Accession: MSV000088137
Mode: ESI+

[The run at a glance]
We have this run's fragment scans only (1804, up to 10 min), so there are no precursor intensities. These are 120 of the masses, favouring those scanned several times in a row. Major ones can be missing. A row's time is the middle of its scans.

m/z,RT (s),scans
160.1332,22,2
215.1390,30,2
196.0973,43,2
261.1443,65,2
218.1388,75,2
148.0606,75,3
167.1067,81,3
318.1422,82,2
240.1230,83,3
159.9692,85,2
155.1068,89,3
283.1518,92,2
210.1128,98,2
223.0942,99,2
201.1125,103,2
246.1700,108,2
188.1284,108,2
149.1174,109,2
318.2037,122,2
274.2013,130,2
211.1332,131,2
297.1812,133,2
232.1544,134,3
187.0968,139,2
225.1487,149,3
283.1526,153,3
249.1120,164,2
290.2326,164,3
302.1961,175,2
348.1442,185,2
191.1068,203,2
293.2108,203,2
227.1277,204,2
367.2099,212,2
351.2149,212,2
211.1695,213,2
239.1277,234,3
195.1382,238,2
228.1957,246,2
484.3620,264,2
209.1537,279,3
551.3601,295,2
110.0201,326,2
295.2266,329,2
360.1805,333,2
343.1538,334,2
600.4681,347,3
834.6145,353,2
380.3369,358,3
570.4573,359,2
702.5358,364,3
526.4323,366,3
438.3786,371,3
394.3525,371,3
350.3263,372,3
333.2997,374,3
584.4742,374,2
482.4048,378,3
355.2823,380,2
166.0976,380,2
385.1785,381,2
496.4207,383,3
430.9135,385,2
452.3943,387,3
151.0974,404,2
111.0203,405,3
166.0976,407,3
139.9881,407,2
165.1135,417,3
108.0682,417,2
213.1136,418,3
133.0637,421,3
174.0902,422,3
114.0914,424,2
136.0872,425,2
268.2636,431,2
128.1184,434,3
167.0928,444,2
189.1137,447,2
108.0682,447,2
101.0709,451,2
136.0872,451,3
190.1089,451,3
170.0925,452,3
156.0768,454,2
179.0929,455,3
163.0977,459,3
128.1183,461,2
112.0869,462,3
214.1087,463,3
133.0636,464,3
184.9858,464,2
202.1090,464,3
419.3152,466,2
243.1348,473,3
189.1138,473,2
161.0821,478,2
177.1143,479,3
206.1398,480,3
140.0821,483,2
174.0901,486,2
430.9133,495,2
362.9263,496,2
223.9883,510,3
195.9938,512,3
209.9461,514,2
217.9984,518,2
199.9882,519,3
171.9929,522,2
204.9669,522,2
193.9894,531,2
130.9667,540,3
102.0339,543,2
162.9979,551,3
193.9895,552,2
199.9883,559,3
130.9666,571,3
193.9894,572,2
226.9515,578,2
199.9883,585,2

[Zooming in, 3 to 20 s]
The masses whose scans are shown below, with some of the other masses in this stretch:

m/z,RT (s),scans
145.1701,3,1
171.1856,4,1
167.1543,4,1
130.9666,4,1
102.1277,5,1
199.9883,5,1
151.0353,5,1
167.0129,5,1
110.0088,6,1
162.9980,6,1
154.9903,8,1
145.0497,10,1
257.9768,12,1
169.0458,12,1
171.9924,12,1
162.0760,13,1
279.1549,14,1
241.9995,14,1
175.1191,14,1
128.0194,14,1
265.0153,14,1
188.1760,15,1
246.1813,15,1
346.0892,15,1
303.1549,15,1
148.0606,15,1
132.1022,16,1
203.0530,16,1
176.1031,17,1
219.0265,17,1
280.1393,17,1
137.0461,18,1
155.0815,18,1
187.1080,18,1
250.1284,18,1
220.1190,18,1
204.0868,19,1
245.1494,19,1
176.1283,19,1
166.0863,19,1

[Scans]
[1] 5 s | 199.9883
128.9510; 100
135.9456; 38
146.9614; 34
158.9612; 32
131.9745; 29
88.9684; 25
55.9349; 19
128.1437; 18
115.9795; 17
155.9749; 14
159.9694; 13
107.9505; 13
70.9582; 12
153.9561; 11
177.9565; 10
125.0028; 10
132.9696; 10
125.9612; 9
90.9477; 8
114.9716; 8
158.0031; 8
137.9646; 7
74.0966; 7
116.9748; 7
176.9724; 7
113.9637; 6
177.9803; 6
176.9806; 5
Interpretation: Likely inorganic or metal-containing ion. Estimated probability 0.80.

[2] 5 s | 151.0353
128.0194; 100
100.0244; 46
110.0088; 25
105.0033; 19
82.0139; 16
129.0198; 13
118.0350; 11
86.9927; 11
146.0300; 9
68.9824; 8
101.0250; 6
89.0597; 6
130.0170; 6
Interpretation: Probably not a sample metabolite as such: magnesium adduct ion, MgC5H7N2O2+. Estimated probability 0.79.

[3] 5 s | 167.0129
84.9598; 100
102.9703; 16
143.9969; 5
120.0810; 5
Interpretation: Likely inorganic or metal-containing ion. Estimated probability 0.80.

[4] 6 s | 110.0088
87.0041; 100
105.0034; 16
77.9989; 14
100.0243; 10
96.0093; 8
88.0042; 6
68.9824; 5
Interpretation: Probably not a sample metabolite as such: magnesium adduct ion, MgC3H4NO2+. Estimated probability 0.94.

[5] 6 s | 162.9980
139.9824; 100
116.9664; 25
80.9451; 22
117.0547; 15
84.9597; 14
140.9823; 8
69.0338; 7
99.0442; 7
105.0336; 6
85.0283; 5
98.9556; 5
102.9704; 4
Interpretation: Likely inorganic or metal-containing ion. A better scan would help confirm this. Estimated probability 0.78.

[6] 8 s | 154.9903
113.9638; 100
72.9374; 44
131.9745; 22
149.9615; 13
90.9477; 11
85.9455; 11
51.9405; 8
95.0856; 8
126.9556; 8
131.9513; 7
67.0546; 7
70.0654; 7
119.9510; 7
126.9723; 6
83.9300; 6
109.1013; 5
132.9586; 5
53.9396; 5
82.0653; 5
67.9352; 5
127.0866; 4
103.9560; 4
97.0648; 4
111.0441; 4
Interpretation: Likely inorganic or metal-containing ion. Estimated probability 0.80.

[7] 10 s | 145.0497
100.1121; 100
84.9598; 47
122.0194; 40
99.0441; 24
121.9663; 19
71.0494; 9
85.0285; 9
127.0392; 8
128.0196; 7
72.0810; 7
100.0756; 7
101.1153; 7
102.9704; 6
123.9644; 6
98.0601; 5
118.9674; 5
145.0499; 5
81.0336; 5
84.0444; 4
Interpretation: Composition C6H9O4+; not identified further. Some main peaks are unassigned, so the spectrum may be mixed.

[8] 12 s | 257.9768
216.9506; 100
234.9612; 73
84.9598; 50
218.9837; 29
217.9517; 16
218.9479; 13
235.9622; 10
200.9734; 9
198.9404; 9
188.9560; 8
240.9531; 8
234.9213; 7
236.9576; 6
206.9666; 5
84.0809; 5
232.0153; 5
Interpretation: Likely inorganic or metal-containing ion. Estimated probability 0.80.

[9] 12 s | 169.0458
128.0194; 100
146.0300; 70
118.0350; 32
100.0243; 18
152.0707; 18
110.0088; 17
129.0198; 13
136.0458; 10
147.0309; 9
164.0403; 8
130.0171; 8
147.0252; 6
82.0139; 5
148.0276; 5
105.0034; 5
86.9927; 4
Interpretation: Probably not a sample metabolite as such: magnesium adduct ion, MgC5H9N2O3+. A better scan would help confirm this. Estimated probability 0.91.

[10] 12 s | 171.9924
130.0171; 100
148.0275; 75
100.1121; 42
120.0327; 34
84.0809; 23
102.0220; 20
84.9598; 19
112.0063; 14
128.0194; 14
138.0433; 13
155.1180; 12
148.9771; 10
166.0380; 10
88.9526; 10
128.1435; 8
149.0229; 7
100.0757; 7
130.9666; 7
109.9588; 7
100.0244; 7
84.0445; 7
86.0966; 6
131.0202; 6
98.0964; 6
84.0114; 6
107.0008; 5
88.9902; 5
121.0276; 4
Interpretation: Likely inorganic or metal-containing ion. A better scan would help confirm this. Estimated probability 0.73.

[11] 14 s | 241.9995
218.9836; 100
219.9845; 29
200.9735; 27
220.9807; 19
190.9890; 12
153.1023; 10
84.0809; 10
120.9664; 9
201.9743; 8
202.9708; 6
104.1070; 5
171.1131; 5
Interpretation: Likely inorganic or metal-containing ion. Estimated probability 0.80.

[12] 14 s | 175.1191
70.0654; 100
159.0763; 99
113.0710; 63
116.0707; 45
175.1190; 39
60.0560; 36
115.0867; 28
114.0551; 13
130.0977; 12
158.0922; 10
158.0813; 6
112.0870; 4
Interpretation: [M+H]+ of C6H14N4O2, probably Arginine, NC(N)=NCCCC(N)C(=O)O. Estimated probability 0.88. Likely class: Carboxylic acids and derivatives.
Peak formulas, by exact mass:
- 70.0654: C4H8N+
- 112.0870: C5H10N3+ loss of CH5NO2
- 113.0710: C5H9N2O+ loss of CH6N2O
- 114.0551: C5H8NO2+ loss of CH7N3
- 115.0867: C5H11N2O+ loss of CH4N2O
- 116.0707: C5H10NO2+ (*CCCC(N)C(=O)O)
- 130.0977: C5H12N3O+ loss of CH3NO
- 158.0922: C6H12N3O2+ loss of NH3
- 175.1190: C6H15N4O2+ precursor
Candidates for C6H14N4O2 [M+H]+, with the chance of each:
- Arginine, NC(N)=NCCCC(N)C(=O)O, p=88%
- something else, p=12%

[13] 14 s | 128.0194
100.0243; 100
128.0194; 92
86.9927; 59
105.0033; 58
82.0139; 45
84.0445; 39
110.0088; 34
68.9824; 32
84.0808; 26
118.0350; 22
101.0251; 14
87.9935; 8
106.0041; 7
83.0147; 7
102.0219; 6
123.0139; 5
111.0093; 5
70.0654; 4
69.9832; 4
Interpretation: Probably not a sample metabolite as such: magnesium adduct ion, MgC3H6NO3+. Estimated probability 0.73.

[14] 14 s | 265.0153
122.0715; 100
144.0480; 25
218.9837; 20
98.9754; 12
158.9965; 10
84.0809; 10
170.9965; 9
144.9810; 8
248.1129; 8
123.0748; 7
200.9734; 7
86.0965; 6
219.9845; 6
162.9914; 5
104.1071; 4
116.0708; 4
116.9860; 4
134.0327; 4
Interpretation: Probably not a sample metabolite as such: calcium adduct ion, CaC12H10O3Na+. A better scan would help confirm this. Estimated probability 0.72.

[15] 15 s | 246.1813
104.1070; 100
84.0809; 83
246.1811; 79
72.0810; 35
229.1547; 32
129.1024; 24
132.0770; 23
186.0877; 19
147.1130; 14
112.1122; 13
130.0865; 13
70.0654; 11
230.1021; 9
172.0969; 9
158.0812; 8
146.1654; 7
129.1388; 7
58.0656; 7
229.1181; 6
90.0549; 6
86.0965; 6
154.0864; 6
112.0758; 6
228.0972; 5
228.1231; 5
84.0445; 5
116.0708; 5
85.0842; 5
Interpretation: Ion C11H24N3O3+, likely [M+H]+ of C11H23N3O3; structure open. Estimated probability 0.97.
Peak formulas, by exact mass:
- 58.0656: C3H8N+
- 70.0654: C4H8N+
- 72.0810: C4H10N+
- 84.0445: C4H6NO+
- 84.0809: C5H10N+
- 86.0965: C5H12N+
- 90.0549: C3H8NO2+
- 104.1070: C5H14NO+
- 112.0758: C6H10NO+
- 112.1122: C7H14N+
- 116.0708: C5H10NO2+
- 129.1024: C6H13N2O+
- 129.1388: C7H17N2+
- 130.0865: C6H12NO2+
- 132.0770: C4H10N3O2+
- 146.1654: C7H20N3+
- 147.1130: C6H15N2O2+ loss of C5H9NO
- 154.0864: C8H12NO2+
- 158.0812: C7H12NO3+ loss of C4H12N2
- 172.0969: C8H14NO3+ loss of C3H10N2
- 229.1547: C11H21N2O3+ loss of NH3
- 246.1811: C11H24N3O3+ precursor
Candidates for C11H23N3O3 [M+H]+, with the chance of each:
- N8-succinylspermidine, NCCCNCCCCNC(=O)CCC(=O)O, p=48%
- 4-[4-aminobutyl(3-aminopropyl)amino]-4-oxobutanoic acid, NCCCCN(CCCN)C(=O)CCC(=O)O, p=3%
- something else, p=49%

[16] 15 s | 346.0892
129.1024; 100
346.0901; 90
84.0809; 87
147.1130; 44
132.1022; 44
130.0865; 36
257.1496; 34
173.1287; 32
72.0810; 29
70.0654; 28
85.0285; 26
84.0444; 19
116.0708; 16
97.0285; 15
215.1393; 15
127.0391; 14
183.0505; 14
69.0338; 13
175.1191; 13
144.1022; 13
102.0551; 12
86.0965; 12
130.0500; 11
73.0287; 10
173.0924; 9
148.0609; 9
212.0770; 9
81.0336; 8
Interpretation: Small ions: 173.0924 C7H13N2O3+, 144.1022 C7H14NO2+, 132.1022 C6H14NO2+, 130.0865 C6H12NO2+, 130.0500 C5H8NO3+, 129.1024 C6H13N2O+, 127.0391 C6H7O3+, 116.0708 C5H10NO2+, 102.0551 C4H8NO2+, 97.0285 C5H5O2+, 86.0965 C5H12N+, 85.0285 C4H5O2+, 84.0809 C5H10N+, 84.0444 C4H6NO+, 81.0336 C5H5O+, 73.0287 C3H5O2+, 72.0810 C4H10N+, 70.0654 C4H8N+, 69.0338 C4H5O+. Often a marker: 84.0809 (lysine or pipecolate immonium), 84.0444 (glutamate or glutamine fragment), 70.0654 (proline immonium); isomers are possible. Formula candidates: C13H20N3O4S2+ 0.34.

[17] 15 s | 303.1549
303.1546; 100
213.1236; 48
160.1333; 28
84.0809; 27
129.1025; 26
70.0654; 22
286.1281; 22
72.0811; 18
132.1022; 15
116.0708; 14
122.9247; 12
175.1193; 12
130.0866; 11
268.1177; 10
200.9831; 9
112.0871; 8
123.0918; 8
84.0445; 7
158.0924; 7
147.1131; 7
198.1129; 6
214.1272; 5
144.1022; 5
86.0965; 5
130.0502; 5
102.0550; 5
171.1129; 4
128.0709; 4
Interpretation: Ion C13H23N2O6+, likely [M+H]+ of C13H22N2O6; structure open. Estimated probability 0.88.
Peak formulas, by exact mass:
- 70.0654: C4H8N+
- 72.0811: C4H10N+
- 84.0445: C4H6NO+
- 84.0809: C5H10N+
- 86.0965: C5H12N+
- 102.0550: C4H8NO2+
- 116.0708: C5H10NO2+
- 123.0918: C7H11N2+
- 128.0709: C6H10NO2+
- 129.1025: C6H13N2O+
- 130.0502: C5H8NO3+
- 130.0866: C6H12NO2+
- 132.1022: C6H14NO2+
- 144.1022: C7H14NO2+
- 147.1131: C6H15N2O2+
- 160.1333: C8H18NO2+
- 171.1129: C8H15N2O2+
- 198.1129: C10H16NO3+
- 213.1236: C10H17N2O3+ loss of C3H6O3
- 268.1177: C13H18NO5+ loss of H2O + NH3
- 286.1281: C13H20NO6+ loss of NH3
- 303.1546: C13H23N2O6+ precursor

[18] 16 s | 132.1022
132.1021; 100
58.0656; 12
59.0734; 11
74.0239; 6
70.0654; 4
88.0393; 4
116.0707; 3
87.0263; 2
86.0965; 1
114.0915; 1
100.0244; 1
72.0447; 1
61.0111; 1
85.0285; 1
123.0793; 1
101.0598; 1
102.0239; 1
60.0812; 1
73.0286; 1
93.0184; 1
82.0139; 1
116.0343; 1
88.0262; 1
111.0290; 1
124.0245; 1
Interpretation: Ion C6H14NO2+, likely [M+H]+ of C6H13NO2; structure open. Estimated probability 0.81.
Peak formulas, by exact mass:
- 58.0656: C3H8N+ loss of C3H6O2
- 60.0812: C3H10N+ loss of C3H4O2
- 70.0654: C4H8N+ loss of C2H6O2
- 72.0447: C3H6NO+ loss of C3H8O
- 73.0286: C3H5O2+ loss of C3H9N
- 74.0239: C2H4NO2+ loss of C4H10
- 86.0965: C5H12N+ loss of CH2O2
- 88.0393: C3H6NO2+ loss of C3H8
- 101.0598: C5H9O2+ loss of CH5N
- 114.0915: C6H12NO+ loss of H2O
- 116.0707: C5H10NO2+ loss of CH4
- 132.1021: C6H14NO2+ precursor
Candidates, with the chance of each:
- Leucine, CC(C)CC(N)C(=O)O as [M+H]+, p=6%
- Alanine betaine, CC(C(=O)[O-])[N+](C)(C)C as [M+H]+, p=4%
- 2-hydroxy-4,4-dimethylmorpholin-4-ium, C[N+]1(C)CCOC(O)C1 as [M]+, p=3%
- something else, p=87%

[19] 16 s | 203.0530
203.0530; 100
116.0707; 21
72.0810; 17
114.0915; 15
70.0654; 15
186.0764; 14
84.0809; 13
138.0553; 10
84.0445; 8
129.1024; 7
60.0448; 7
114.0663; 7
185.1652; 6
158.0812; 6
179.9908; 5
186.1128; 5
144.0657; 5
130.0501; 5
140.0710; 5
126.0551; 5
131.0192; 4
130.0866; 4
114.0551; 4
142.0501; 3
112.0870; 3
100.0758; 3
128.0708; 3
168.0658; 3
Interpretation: Small ions: 138.0553 C7H8NO2+, 130.0501 C5H8NO3+, 126.0551 C6H8NO2+, 84.0445 C4H6NO+, 60.0448 C2H6NO+. Often a marker: 84.0445 (glutamate or glutamine fragment); isomers are possible.

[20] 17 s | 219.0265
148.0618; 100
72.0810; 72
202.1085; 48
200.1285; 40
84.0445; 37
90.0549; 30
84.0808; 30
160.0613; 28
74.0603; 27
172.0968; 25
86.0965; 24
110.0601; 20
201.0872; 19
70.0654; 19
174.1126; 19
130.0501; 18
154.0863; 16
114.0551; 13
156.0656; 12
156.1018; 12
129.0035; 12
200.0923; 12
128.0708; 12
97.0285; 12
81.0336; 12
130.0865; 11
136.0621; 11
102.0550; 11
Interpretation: Small ions: 130.0501 C5H8NO3+, 114.0551 C5H8NO2+, 102.0550 C4H8NO2+, 97.0285 C5H5O2+, 90.0549 C3H8NO2+, 84.0445 C4H6NO+, 81.0336 C5H5O+, 74.0603 C3H8NO+, 70.0654 C4H8N+. Often a marker: 84.0445 (glutamate or glutamine fragment), 70.0654 (proline immonium); isomers are possible.

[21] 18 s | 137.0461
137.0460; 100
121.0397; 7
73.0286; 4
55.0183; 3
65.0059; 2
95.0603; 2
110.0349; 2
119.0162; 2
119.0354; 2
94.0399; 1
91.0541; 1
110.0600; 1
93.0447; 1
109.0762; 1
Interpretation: Composition C5H5N4O+; not identified further.

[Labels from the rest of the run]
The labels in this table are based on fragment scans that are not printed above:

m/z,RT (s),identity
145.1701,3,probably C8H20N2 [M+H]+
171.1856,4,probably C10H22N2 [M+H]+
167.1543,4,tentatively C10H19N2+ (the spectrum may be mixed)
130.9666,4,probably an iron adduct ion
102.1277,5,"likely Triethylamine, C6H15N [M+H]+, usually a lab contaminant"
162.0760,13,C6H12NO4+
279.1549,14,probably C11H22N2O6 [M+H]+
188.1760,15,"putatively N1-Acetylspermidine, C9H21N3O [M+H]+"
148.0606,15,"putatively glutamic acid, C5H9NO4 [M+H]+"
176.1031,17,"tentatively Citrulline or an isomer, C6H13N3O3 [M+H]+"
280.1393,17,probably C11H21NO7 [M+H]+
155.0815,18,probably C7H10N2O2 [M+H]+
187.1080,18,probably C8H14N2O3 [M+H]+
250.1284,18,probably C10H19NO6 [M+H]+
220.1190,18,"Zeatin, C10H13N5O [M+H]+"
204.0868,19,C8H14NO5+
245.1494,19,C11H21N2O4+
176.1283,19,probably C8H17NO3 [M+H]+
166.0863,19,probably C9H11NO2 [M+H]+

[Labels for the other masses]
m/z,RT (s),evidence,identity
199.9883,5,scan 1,probably an inorganic or metal-containing ion
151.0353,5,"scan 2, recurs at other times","probably a magnesium adduct ion (perhaps background, or a peak's tail)"
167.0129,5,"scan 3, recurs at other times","probably an inorganic or metal-containing ion (perhaps background, or a peak's tail)"
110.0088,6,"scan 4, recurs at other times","probably a magnesium adduct ion (perhaps background, or a peak's tail)"
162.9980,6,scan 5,probably an inorganic or metal-containing ion
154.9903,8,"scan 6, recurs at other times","probably an inorganic or metal-containing ion (perhaps background, or a peak's tail)"
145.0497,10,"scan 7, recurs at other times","probably C6H9O4+ (the spectrum may be mixed) (perhaps background, or a peak's tail)"
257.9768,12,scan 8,probably an inorganic or metal-containing ion
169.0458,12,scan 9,probably a magnesium adduct ion
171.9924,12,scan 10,probably an inorganic or metal-containing ion
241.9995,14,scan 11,probably an inorganic or metal-containing ion
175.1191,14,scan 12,"likely Arginine, C6H14N4O2 [M+H]+"
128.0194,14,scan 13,probably a magnesium adduct ion
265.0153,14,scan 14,probably a calcium adduct ion
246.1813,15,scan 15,probably C11H23N3O3 [M+H]+
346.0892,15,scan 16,unassigned
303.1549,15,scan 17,probably C13H22N2O6 [M+H]+
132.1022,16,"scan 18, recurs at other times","probably C6H13NO2 [M+H]+ (perhaps background, or a peak's tail)"
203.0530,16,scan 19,unassigned
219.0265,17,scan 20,unassigned
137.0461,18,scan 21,probably C5H5N4O+